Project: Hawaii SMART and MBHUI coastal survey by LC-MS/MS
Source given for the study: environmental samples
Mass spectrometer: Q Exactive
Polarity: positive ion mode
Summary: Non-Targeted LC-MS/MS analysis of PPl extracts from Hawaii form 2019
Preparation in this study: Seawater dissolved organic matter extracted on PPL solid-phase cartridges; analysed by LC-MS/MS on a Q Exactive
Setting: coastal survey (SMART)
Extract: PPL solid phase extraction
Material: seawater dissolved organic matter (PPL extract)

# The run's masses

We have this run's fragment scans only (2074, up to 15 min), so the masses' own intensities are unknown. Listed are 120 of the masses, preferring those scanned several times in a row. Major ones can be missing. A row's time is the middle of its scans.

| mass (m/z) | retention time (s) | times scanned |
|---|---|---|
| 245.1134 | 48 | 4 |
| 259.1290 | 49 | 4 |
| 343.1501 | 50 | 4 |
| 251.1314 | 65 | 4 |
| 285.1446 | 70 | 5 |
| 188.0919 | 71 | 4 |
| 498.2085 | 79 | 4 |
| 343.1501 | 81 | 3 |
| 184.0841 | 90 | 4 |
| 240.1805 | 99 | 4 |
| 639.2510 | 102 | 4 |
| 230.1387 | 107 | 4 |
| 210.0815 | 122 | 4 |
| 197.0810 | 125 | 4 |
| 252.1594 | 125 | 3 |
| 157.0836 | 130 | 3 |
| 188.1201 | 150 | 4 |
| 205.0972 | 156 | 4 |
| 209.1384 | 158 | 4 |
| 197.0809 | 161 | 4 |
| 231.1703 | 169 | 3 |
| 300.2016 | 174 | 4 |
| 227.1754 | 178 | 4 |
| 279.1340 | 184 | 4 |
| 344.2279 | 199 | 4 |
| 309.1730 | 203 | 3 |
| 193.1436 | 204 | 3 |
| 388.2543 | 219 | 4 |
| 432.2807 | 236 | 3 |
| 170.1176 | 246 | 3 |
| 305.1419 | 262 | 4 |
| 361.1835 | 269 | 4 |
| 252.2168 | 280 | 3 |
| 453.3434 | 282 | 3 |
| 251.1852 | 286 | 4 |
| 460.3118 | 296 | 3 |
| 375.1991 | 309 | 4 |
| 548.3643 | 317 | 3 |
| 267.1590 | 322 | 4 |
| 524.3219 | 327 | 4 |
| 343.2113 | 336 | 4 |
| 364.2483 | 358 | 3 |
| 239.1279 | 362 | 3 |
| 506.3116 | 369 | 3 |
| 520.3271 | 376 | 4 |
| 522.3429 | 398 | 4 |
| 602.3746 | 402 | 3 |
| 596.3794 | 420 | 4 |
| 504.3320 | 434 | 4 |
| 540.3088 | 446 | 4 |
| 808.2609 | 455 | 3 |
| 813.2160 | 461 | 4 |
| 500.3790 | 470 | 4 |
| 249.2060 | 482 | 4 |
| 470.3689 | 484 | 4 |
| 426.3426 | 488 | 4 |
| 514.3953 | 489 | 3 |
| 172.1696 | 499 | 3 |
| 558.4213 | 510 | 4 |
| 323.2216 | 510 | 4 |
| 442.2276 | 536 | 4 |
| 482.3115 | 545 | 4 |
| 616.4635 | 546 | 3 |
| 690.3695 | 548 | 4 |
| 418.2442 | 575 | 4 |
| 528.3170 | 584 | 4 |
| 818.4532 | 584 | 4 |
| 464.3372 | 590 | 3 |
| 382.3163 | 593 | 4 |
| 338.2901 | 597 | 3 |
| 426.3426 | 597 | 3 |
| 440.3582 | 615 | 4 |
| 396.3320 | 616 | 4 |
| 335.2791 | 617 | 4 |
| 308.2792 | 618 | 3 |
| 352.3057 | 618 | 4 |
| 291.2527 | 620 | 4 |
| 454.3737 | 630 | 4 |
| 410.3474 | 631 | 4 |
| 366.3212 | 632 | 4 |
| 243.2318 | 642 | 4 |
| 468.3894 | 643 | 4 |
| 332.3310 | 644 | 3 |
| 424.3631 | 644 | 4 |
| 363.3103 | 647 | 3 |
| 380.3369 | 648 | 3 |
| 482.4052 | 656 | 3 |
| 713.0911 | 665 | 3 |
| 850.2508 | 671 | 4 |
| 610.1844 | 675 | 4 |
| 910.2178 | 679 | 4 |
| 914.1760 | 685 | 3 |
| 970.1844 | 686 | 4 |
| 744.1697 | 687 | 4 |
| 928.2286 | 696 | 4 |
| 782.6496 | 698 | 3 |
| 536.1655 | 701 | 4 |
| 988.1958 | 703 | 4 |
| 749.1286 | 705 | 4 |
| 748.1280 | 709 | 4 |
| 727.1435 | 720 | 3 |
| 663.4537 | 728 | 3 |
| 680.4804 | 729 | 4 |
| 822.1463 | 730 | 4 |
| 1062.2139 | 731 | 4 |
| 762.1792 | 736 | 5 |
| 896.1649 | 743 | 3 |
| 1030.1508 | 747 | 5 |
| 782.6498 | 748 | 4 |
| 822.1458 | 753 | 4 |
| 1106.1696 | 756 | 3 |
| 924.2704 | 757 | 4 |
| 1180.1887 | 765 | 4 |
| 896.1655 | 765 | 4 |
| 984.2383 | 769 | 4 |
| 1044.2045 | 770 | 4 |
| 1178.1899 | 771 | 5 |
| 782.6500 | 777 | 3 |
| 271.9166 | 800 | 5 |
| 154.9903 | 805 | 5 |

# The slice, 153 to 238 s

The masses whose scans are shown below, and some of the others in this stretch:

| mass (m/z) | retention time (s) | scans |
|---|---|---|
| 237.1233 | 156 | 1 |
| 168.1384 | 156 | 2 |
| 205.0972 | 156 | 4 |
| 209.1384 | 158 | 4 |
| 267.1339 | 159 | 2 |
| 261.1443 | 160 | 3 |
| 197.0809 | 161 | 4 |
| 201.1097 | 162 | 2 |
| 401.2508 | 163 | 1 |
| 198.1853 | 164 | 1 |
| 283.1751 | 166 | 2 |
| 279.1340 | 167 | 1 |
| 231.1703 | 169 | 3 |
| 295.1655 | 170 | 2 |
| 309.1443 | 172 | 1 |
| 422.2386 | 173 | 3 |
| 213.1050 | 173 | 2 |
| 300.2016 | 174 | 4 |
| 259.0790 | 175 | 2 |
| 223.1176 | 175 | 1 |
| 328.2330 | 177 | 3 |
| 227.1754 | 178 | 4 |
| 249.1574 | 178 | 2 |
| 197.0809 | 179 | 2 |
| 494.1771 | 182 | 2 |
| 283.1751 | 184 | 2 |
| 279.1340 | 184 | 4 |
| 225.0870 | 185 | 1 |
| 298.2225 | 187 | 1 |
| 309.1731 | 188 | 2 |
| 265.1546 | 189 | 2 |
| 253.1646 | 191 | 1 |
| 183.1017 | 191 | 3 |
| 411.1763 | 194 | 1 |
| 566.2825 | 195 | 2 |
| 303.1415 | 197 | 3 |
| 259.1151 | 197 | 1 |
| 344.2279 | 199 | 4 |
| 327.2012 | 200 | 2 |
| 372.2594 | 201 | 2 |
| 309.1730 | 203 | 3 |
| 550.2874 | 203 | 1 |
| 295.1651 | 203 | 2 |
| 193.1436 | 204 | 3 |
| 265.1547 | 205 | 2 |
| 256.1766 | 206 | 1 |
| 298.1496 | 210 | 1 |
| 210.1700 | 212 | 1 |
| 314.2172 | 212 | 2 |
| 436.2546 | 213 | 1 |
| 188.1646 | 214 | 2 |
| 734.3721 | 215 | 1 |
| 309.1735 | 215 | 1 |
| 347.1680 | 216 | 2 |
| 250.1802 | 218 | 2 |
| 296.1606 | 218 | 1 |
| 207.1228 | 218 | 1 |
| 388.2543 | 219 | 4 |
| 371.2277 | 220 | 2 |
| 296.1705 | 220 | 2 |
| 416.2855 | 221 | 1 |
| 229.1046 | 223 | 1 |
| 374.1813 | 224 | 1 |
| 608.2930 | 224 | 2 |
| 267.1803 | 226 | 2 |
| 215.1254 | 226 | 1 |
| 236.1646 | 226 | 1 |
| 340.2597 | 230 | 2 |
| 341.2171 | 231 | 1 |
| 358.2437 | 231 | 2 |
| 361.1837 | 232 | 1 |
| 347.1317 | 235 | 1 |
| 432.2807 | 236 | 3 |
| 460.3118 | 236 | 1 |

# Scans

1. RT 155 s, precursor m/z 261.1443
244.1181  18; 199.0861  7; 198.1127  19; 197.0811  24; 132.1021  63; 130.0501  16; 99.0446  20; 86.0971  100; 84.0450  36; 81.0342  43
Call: [M+H]+ of C11H20N2O5. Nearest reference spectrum gamma-Glutamylleucine, CC(C)CC(N=C(O)CCC(N)C(=O)O)C(=O)O; the fit is partial, so an isomer is as likely.
Annotated peaks:
84.0450 C4H6NO+ (C7H15NO4 lost)
86.0971 C5H12N+ (C6H9NO5 lost)
130.0501 C5H8NO3+ (C6H13NO2 lost)
132.1021 C6H14NO2+ (C5H7NO3 lost)
198.1127 C10H16NO3+ (CH5NO2 lost)
244.1181 C11H18NO5+ (NH3 lost)

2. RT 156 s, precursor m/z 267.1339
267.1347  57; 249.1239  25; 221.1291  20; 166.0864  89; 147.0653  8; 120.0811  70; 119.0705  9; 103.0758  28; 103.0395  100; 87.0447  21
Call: C13H19N2O4+; most likely C13H18N2O4 as [M+H]+. No structure assigned. Likely class: Carboxylic acids and derivatives.
Annotated peaks:
87.0447 C4H7O2+ (C9H12N2O2 lost)
103.0395 C4H7O3+ (C9H12N2O lost)
103.0758 C5H11O2+ (C8H8N2O2 lost)
119.0705 C5H11O3+ (C8H8N2O lost)
120.0811 C8H10N+ (C5H9NO4 lost)
147.0653 C6H11O4+ (C7H8N2 lost)
166.0864 C9H12NO2+ (C4H7NO2 lost)
221.1291 C12H17N2O2+ (CH2O2 lost)
249.1239 C13H17N2O3+ (H2O lost)
267.1347 C13H19N2O4+ precursor

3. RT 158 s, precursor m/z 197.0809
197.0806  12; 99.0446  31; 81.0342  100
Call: Composition C10H13O4+; not identified further.
Annotated peaks:
81.0342 C5H5O+ (C5H8O3 lost)
99.0446 C5H7O2+ (C5H6O2 lost)
197.0806 C10H13O4+ precursor

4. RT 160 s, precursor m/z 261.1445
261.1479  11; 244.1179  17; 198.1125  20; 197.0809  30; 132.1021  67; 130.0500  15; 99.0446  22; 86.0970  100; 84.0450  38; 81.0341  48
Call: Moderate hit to gamma-Glutamylleucine, CC(C)CC(N=C(O)CCC(N)C(=O)O)C(=O)O; C11H20N2O5 as [M+H]+. The formula is firmer than the structure. Class: Organic acids and derivatives > Carboxylic acids and derivatives.
Annotated peaks:
84.0450 C4H6NO+ (C7H15NO4 lost)
86.0970 C5H12N+ (C6H9NO5 lost)
130.0500 C5H8NO3+ (C6H13NO2 lost)
132.1021 C6H14NO2+ (C5H7NO3 lost)
198.1125 C10H16NO3+ (CH5NO2 lost)
244.1179 C11H18NO5+ (NH3 lost)
261.1479 C11H21N2O5+ precursor

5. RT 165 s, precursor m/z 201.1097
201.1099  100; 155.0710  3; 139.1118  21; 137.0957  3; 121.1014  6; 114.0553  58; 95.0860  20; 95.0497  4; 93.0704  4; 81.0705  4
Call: Best ion formula, uncertain: C8H18NaO4+. Another ion of the same compound would help confirm this.

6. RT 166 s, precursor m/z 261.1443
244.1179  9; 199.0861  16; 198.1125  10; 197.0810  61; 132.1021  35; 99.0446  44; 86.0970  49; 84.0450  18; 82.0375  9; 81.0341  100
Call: Likely gamma-Glutamylleucine, CC(C)CC(NC(=O)CCC(N)C(=O)O)C(=O)O or a close isomer (C11H20N2O5, [M+H]+). Likely class: Carboxylic acids and derivatives.
Annotated peaks:
81.0341 C5H5O+ (C6H16N2O4 lost)
84.0450 C4H6NO+ (C7H15NO4 lost)
86.0970 C5H12N+ (C6H9NO5 lost)
99.0446 C5H7O2+ (C6H14N2O3 lost)
132.1021 C6H14NO2+ (C5H7NO3 lost)
197.0810 C10H13O4+
198.1125 C10H16NO3+ (CH5NO2 lost)
244.1179 C11H18NO5+ (NH3 lost)
Candidates for C11H20N2O5 [M+H]+, with the chance of each:
gamma-Glutamylleucine, CC(C)CC(NC(=O)CCC(N)C(=O)O)C(=O)O (0.29)
CC(C)CC(NC(CCC(N)=O)C(=O)O)C(=O)O (0.06)
gamma-Glu-Ile, CCC(C)C(NC(=O)CCC(N)C(=O)O)C(=O)O (0.05)
not listed (0.60)

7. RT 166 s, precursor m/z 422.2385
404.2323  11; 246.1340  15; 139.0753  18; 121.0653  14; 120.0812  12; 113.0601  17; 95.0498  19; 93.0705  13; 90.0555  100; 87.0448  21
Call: Best ion formula, uncertain: C19H36NO9+.
Annotated peaks:
87.0448 C4H7O2+
90.0555 C3H8NO2+
93.0705 C7H9+
95.0498 C6H7O+
113.0601 C6H9O2+
120.0812 C8H10N+
121.0653 C8H9O+
139.0753 C8H11O2+
246.1340 C11H20NO5+ (C8H16O4 lost)

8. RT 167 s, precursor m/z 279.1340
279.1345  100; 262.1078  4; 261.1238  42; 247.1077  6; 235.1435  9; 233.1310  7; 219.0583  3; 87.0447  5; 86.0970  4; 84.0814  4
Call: Best ion formula, uncertain: C14H19N2O4+.
Annotated peaks:
84.0814 C5H10N+ (C9H9NO4 lost)
86.0970 C5H12N+ (C9H7NO4 lost)
87.0447 C4H7O2+ (C10H12N2O2 lost)
247.1077 C13H15N2O3+ (CH4O lost)
261.1238 C14H17N2O3+ (H2O lost)
262.1078 C14H16NO4+ (NH3 lost)
279.1345 C14H19N2O4+ precursor

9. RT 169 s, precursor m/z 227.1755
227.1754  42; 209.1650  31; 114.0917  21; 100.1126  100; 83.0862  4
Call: Composition C12H23N2O2+; not identified further.
Annotated peaks:
83.0862 C6H11+ (C6H12N2O2 lost)
100.1126 C6H14N+ (C6H9NO2 lost)
114.0917 C6H12NO+ (C6H11NO lost)
209.1650 C12H21N2O+ (H2O lost)
227.1754 C12H23N2O2+ precursor

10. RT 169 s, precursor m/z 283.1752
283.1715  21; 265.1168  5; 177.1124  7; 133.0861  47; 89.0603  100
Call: Formula C12H26O7, ion [M+H]+. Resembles Hexaethylene glycol (C(COCCOCCO)OCCOCCOCCO) but not peak for peak; possibly an isomer. Compound class: Organooxygen compounds.
Annotated peaks:
89.0603 C4H9O2+ (C8H18O5 lost)
133.0861 C6H13O3+ (C6H14O4 lost)
177.1124 C8H17O4+ (C4H10O3 lost)

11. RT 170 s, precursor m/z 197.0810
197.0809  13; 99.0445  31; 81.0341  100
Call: Composition C10H13O4+; not identified further.
Annotated peaks:
81.0341 C5H5O+ (C5H8O3 lost)
99.0445 C5H7O2+ (C5H6O2 lost)
197.0809 C10H13O4+ precursor

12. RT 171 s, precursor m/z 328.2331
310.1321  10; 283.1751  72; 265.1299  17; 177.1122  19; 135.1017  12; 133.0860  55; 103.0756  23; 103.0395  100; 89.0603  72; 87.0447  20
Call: C14H34NO7+; most likely C14H30O7 as [M+NH4]+. No structure assigned. Likely class: Organooxygen compounds.
Annotated peaks:
87.0447 C4H7O2+
89.0603 C4H9O2+
103.0395 C4H7O3+
103.0756 C5H11O2+
133.0860 C6H13O3+
135.1017 C6H15O3+ (C8H19NO4 lost)
177.1122 C8H17O4+
283.1751 C12H27O7+ (C2H7N lost)

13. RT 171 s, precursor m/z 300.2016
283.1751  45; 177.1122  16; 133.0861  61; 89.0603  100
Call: Hexaethylene glycol, OCCOCCOCCOCCOCCOCCO; C12H26O7, [M+NH4]+. No standard was run. Likely class: Organooxygen compounds.
Annotated peaks:
89.0603 C4H9O2+
133.0861 C6H13O3+
283.1751 C12H27O7+ (NH3 lost)
Candidates for C12H26O7 [M+NH4]+, with the chance of each:
Hexaethylene glycol, OCCOCCOCCOCCOCCOCCO (0.95)
not listed (0.05)

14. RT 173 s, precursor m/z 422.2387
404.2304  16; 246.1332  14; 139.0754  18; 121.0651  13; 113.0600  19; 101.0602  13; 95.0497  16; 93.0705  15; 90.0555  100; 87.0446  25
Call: Best ion formula, uncertain: C19H36NO9+.
Annotated peaks:
87.0446 C4H7O2+
90.0555 C3H8NO2+
93.0705 C7H9+
95.0497 C6H7O+
101.0602 C5H9O2+
113.0600 C6H9O2+
121.0651 C8H9O+
139.0754 C8H11O2+
246.1332 C11H20NO5+ (C8H16O4 lost)

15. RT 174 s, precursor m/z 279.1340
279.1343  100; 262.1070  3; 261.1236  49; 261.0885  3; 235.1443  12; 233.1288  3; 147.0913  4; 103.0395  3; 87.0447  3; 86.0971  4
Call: Best ion formula, uncertain: C14H19N2O4+.
Annotated peaks:
86.0971 C5H12N+ (C9H7NO4 lost)
87.0447 C4H7O2+ (C10H12N2O2 lost)
103.0395 C4H7O3+ (C10H12N2O lost)
147.0913 C9H11N2+ (C5H8O4 lost)
233.1288 C13H17N2O2+ (CH2O2 lost)
235.1443 C13H19N2O2+ (CO2 lost)
261.1236 C14H17N2O3+ (H2O lost)
262.1070 C14H16NO4+ (NH3 lost)
279.1343 C14H19N2O4+ precursor

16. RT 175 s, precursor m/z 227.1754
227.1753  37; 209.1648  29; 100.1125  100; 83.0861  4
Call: Composition C12H23N2O2+; not identified further.
Annotated peaks:
83.0861 C6H11+ (C6H12N2O2 lost)
100.1125 C6H14N+ (C6H9NO2 lost)
209.1648 C12H21N2O+ (H2O lost)
227.1753 C12H23N2O2+ precursor

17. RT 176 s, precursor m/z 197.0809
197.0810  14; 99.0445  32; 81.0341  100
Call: Composition C10H13O4+; not identified further.
Annotated peaks:
81.0341 C5H5O+ (C5H8O3 lost)
99.0445 C5H7O2+ (C5H6O2 lost)
197.0810 C10H13O4+ precursor

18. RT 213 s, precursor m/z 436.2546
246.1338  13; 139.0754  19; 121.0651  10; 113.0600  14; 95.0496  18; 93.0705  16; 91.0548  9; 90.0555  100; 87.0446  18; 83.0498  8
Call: Formula only (level 4): ion C20H38NO9+; adduct uncertain.
Annotated peaks:
83.0498 C5H7O+
87.0446 C4H7O2+
90.0555 C3H8NO2+
91.0548 C7H7+
93.0705 C7H9+
95.0496 C6H7O+
113.0600 C6H9O2+
121.0651 C8H9O+
139.0754 C8H11O2+
246.1338 C11H20NO5+ (C9H18O4 lost)

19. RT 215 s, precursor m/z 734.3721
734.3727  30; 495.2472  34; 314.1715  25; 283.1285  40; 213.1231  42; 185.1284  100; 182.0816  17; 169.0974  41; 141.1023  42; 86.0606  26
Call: Small ions: 169.0974 C8H13N2O2+, 141.1023 C7H13N2O+, 86.0606 C4H8NO+. Formula: undetermined. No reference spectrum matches.

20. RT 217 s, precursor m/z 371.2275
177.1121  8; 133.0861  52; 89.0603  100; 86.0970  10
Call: [M+H]+ of C16H34O9; best candidate, uncertain: Octaethylene glycol, OCCOCCOCCOCCOCCOCCOCCOCCO.
Annotated peaks:
89.0603 C4H9O2+
133.0861 C6H13O3+
177.1121 C8H17O4+ (C8H18O5 lost)
Candidates for C16H34O9 [M+H]+, with the chance of each:
Octaethylene glycol, OCCOCCOCCOCCOCCOCCOCCOCCO (0.63)
not listed (0.37)

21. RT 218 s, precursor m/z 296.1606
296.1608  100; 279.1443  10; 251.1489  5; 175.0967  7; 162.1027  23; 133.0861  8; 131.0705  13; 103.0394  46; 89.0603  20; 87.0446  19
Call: Best ion formula, uncertain: C14H22N3O4+. The call may need more than this one scan.
Annotated peaks:
87.0446 C4H7O2+
103.0394 C4H7O3+ (C10H15N3O lost)
131.0705 C6H11O3+ (C8H11N3O lost)
162.1027 C9H12N3+ (C5H10O4 lost)
175.0967 C8H15O4+ (C6H7N3 lost)
296.1608 C14H22N3O4+ precursor
Candidates for C14H18N2O4 [M+NH4]+, with the chance of each:
tyrosyl-proline, NC(Cc1ccc(O)cc1)C(=O)N1CCCC1C(=O)O (0.10)
prolyltyrosine, O=C(O)C(Cc1ccc(O)cc1)NC(=O)C1CCCN1 (0.03)
not listed (0.87)

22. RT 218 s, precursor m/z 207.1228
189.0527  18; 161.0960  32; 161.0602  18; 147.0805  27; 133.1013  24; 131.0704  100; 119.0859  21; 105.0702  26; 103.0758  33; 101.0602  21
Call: Best ion formula, uncertain: C9H19O5+.
Annotated peaks:
101.0602 C5H9O2+ (C4H10O3 lost)
103.0758 C5H11O2+ (C4H8O3 lost)
105.0702 C8H9+
131.0704 C6H11O3+ (C3H8O2 lost)
Candidates for C9H18O5 [M+H]+, with the chance of each:
2-(2-hydroxypropoxy)propyl 2-hydroxypropanoate, CC(O)COC(C)COC(=O)C(C)O (0.13)
CC(O)COCC(C)OC(=O)C(C)O (in silico) (0.05)
not listed (0.82)

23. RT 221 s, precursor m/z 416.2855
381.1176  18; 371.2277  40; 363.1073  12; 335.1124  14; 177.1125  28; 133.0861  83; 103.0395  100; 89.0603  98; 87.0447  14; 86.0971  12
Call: C18H42NO9+; most likely C18H38O9 as [M+NH4]+. No structure assigned. Likely class: Organooxygen compounds.
Annotated peaks:
87.0447 C4H7O2+
89.0603 C4H9O2+
103.0395 C4H7O3+
133.0861 C6H13O3+
177.1125 C8H17O4+
371.2277 C16H35O9+ (C2H7N lost)

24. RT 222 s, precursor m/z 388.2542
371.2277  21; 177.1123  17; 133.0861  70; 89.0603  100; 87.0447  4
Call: Comes out with scan 20, and together they fit one molecule, C16H34O9, as [M+H]+ there and [M+NH4]+ here. Octaethylene glycol, OCCOCCOCCOCCOCCOCCOCCOCCO; C16H34O9, [M+NH4]+. No standard was run. Likely class: Organooxygen compounds.
Annotated peaks:
87.0447 C4H7O2+
89.0603 C4H9O2+
133.0861 C6H13O3+
177.1123 C8H17O4+
371.2277 C16H35O9+ (NH3 lost)
Candidates for C16H34O9 [M+NH4]+, with the chance of each:
Octaethylene glycol, OCCOCCOCCOCCOCCOCCOCCOCCO (0.91)
not listed (0.09)

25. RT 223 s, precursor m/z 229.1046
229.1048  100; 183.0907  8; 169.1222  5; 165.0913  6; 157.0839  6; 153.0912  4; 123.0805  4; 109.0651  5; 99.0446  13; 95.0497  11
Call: Best ion formula, uncertain: C9H18NaO5+. Another ion of the same compound would help confirm this.
Annotated peaks:
95.0497 C6H7O+
99.0446 C5H7O2+
109.0651 C7H9O+
123.0805 C8H11O+
153.0912 C9H13O2+
157.0839 C6H14NaO3+ (C3H4O2 lost)
229.1048 C9H18NaO5+ precursor

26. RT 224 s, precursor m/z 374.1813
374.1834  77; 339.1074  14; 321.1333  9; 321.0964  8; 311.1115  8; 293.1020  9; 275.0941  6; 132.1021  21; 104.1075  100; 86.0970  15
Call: Candidate ion formulas, none certain: C17H28NO8+ 0.82. If C17H28NO8+: peaks explained: 321.1333 C17H21O6+, 293.1020 C15H17O6+. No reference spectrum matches.

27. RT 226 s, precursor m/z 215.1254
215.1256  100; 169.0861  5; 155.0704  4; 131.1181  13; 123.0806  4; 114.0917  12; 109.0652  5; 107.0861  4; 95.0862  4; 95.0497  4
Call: Composition C9H20NaO4+; not identified further. Another ion of the same compound would help confirm this.

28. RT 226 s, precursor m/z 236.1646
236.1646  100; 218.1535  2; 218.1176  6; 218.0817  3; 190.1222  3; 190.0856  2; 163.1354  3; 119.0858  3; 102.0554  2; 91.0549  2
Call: C14H22NO2+; most likely C14H21NO2 as [M+H]+. No structure assigned.
Annotated peaks:
91.0549 C7H7+ (C7H15NO2 lost)
102.0554 C4H8NO2+ (C10H14 lost)
119.0858 C9H11+ (C5H11NO2 lost)
163.1354 C11H17N+•
190.1222 C12H16NO+ (C2H6O lost)
218.1535 C14H20NO+ (H2O lost)
236.1646 C14H22NO2+ precursor
Candidates for C14H21NO2 [M+H]+, with the chance of each:
3-methyl-2-(1-phenylpropan-2-ylamino)butanoic acid, CC(Cc1ccccc1)NC(C(=O)O)C(C)C (0.20)
CC(CC(=O)O)NC(C)(C)Cc1ccccc1 (0.07)
CCC(NC(C)(C)Cc1ccccc1)C(=O)O (0.04)
not listed (0.69)

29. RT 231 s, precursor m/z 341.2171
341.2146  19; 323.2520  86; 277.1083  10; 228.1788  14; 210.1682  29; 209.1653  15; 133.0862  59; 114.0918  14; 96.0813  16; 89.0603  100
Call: C15H33O8+; most likely C15H32O8 as [M+H]+. No structure assigned.

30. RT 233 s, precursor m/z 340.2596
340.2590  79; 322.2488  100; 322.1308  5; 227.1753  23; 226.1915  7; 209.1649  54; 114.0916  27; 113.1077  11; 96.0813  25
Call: [M+H]+ of C18H33N3O3; best candidate, uncertain: O=C1CCCCCNC(=O)CCCCCNC(=O)CCCCCN1. Likely class: Lactams.
Annotated peaks:
96.0813 C6H10N+
113.1077 C6H13N2+
114.0916 C6H12NO+
209.1649 C12H21N2O+ (C6H13NO2 lost)
226.1915 C12H24N3O+ (C6H10O2 lost)
227.1753 C12H23N2O2+ (C6H11NO lost)
322.2488 C18H32N3O2+ (H2O lost)
340.2590 C18H34N3O3+ precursor
Candidates, with the chance of each:
O=C1CCCCCNC(=O)CCCCCNC(=O)CCCCCN1 as [M+H]+ (0.69)
6-[6-(6-aminohexanoylamino)hexanoylamino]hexanoic acid, NCCCCCC(=O)NCCCCCC(=O)NCCCCCC(=O)O as [M+H-H2O]+ (0.03)
not listed (0.28)

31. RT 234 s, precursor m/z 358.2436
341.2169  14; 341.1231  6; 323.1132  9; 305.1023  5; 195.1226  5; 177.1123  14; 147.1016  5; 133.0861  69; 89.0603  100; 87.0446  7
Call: Elutes with scan 29, and the two masses fit one molecule, C15H32O8, as [M+H]+ there and [M+NH4]+ here. The ion is then C15H36NO8+.
Annotated peaks:
87.0446 C4H7O2+
89.0603 C4H9O2+
133.0861 C6H13O3+
147.1016 C7H15O3+
177.1123 C8H17O4+
195.1226 C8H19O5+ (C7H17NO3 lost)
341.2169 C15H33O8+ (NH3 lost)
Candidates for C15H32O8 [M+NH4]+, with the chance of each:
COCCOCCOCCOCCOCCOCCOCCO (0.08)
OCCCOCCOCCOCCOCCOCCOCCO (0.05)
not listed (0.87)

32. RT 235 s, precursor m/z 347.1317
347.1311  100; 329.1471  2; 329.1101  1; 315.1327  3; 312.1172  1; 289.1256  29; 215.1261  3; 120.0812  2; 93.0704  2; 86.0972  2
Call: C13H24NaO9+; most likely C13H24O9 as [M+Na]+. No structure assigned. Another ion of the same compound would help confirm this.
Annotated peaks:
93.0704 C7H9+
215.1261 C9H20NaO4+ (C4H4O5 lost)
289.1256 C11H22NaO7+ (C2H2O2 lost)
347.1311 C13H24NaO9+ precursor

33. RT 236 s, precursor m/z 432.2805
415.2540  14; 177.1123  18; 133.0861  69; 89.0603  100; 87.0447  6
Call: [M+NH4]+ of C18H38O10, probably Nonaethylene glycol, OCCOCCOCCOCCOCCOCCOCCOCCOCCO. Likely class: Organooxygen compounds.
Annotated peaks:
87.0447 C4H7O2+
89.0603 C4H9O2+
133.0861 C6H13O3+
177.1123 C8H17O4+
415.2540 C18H39O10+ (NH3 lost)
Candidates for C18H38O10 [M+NH4]+, with the chance of each:
Nonaethylene glycol, OCCOCCOCCOCCOCCOCCOCCOCCOCCO (0.88)
not listed (0.12)

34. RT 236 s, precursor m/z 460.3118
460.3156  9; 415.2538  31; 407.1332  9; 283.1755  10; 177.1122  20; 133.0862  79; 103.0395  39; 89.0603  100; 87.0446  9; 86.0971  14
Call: C20H46NO10+; most likely C20H42O10 as [M+NH4]+. No structure assigned. Likely class: Organooxygen compounds.
Annotated peaks:
87.0446 C4H7O2+
89.0603 C4H9O2+
103.0395 C4H7O3+
133.0862 C6H13O3+
177.1122 C8H17O4+
283.1755 C12H27O7+ (C8H19NO3 lost)
415.2538 C18H39O10+ (C2H7N lost)
460.3156 C20H46NO10+ precursor

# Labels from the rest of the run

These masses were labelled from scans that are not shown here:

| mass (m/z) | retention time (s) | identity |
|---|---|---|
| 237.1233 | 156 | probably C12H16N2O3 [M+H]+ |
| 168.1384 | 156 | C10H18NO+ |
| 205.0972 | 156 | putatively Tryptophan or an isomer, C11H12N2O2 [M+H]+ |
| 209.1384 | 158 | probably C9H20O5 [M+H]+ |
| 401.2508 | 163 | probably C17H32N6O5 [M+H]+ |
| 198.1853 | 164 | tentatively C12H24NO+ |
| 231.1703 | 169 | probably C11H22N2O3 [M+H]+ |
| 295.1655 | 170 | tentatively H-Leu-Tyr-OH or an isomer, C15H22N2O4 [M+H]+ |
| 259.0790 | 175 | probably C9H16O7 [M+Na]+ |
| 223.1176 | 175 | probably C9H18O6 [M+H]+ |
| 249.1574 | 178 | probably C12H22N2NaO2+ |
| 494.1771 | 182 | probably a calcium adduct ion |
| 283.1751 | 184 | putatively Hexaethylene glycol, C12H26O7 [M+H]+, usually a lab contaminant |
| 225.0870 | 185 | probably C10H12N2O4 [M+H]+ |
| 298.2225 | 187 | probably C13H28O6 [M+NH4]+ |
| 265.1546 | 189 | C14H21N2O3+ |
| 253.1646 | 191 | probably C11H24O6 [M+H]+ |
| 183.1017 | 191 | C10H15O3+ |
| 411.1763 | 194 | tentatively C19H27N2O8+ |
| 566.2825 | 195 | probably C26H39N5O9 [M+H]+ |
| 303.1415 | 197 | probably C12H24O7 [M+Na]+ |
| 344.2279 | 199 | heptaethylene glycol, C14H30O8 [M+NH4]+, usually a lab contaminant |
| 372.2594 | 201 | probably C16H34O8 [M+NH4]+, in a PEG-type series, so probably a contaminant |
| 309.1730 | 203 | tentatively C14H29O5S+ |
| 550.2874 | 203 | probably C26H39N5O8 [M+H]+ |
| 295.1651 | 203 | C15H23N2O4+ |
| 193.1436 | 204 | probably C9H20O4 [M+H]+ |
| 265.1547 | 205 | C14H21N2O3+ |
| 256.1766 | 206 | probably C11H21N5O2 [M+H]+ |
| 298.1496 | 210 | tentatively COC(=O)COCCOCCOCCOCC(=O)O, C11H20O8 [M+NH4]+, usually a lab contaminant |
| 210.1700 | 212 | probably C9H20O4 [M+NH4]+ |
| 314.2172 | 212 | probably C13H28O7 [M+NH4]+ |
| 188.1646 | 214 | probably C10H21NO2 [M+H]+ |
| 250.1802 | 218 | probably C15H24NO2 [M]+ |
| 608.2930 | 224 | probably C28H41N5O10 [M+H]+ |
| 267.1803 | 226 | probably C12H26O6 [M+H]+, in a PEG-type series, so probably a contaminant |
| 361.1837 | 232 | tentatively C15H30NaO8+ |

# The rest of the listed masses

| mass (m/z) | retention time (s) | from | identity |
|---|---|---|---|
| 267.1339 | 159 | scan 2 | probably C13H18N2O4 [M+H]+ |
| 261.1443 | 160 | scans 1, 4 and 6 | likely gamma-Glutamylleucine or an isomer, C11H20N2O5 [M+H]+ |
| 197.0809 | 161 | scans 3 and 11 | C10H13O4+ |
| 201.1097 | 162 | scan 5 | tentatively C8H18NaO4+ |
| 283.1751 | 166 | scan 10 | tentatively Hexaethylene glycol or an isomer, C12H26O7 [M+H]+, usually a lab contaminant |
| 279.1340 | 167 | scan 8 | tentatively C14H19N2O4+ |
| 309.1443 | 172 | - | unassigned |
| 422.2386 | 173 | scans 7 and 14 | tentatively C19H36NO9+ |
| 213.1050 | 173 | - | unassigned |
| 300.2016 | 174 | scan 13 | Hexaethylene glycol, C12H26O7 [M+NH4]+, usually a lab contaminant |
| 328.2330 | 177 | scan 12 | probably C14H30O7 [M+NH4]+, in a PEG-type series, so probably a contaminant |
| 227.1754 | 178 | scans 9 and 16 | C12H23N2O2+ |
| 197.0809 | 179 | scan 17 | C10H13O4+ |
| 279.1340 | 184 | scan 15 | tentatively C14H19N2O4+ |
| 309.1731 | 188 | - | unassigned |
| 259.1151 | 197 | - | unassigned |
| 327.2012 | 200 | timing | probably [M+H]+ of the molecule that gives 344.2279 (heptaethylene glycol), usually a lab contaminant |
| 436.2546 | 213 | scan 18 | C20H38NO9+ |
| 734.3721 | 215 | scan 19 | unassigned |
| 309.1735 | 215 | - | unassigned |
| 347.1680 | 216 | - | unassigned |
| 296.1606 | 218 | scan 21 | tentatively C14H22N3O4+ |
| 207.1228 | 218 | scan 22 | tentatively C9H19O5+ |
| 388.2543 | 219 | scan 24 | Octaethylene glycol, C16H34O9 [M+NH4]+, usually a lab contaminant |
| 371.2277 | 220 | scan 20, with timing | probably [M+H]+ of the molecule that gives 388.2543 (Octaethylene glycol), usually a lab contaminant |
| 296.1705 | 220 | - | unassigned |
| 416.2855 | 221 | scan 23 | probably C18H38O9 [M+NH4]+, in a PEG-type series, so probably a contaminant |
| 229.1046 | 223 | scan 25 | tentatively C9H18NaO5+ |
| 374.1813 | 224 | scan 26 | unassigned |
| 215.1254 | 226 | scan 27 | probably C9H20NaO4+ |
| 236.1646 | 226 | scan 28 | probably C14H21NO2 [M+H]+ |
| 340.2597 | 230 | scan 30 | tentatively O=C1CCCCCNC(=O)CCCCCNC(=O)CCCCCN1, C18H33N3O3 [M+H]+, usually a lab contaminant |
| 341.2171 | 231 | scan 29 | probably C15H32O8 [M+H]+ |
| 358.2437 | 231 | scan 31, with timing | probably [M+NH4]+ of the molecule that gives 341.2171 (C15H32O8) |
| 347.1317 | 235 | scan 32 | probably C13H24O9 [M+Na]+ |
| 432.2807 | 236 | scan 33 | likely Nonaethylene glycol, C18H38O10 [M+NH4]+, usually a lab contaminant |
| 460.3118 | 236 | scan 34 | probably C20H42O10 [M+NH4]+, in a PEG-type series, so probably a contaminant |

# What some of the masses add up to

- At 199 s, 2 masses probably come from one molecule, heptaethylene glycol (C14H30O8), usually a lab contaminant: 344.2279 [M+NH4]+ and 327.2012 [M+H]+.
- At 219 s, 2 masses probably come from one molecule, Octaethylene glycol (C16H34O9), usually a lab contaminant: 388.2543 [M+NH4]+ and 371.2277 [M+H]+.
- At 231 s, 2 masses probably come from one molecule, C15H32O8: 341.2171 [M+H]+ and 358.2437 [M+NH4]+.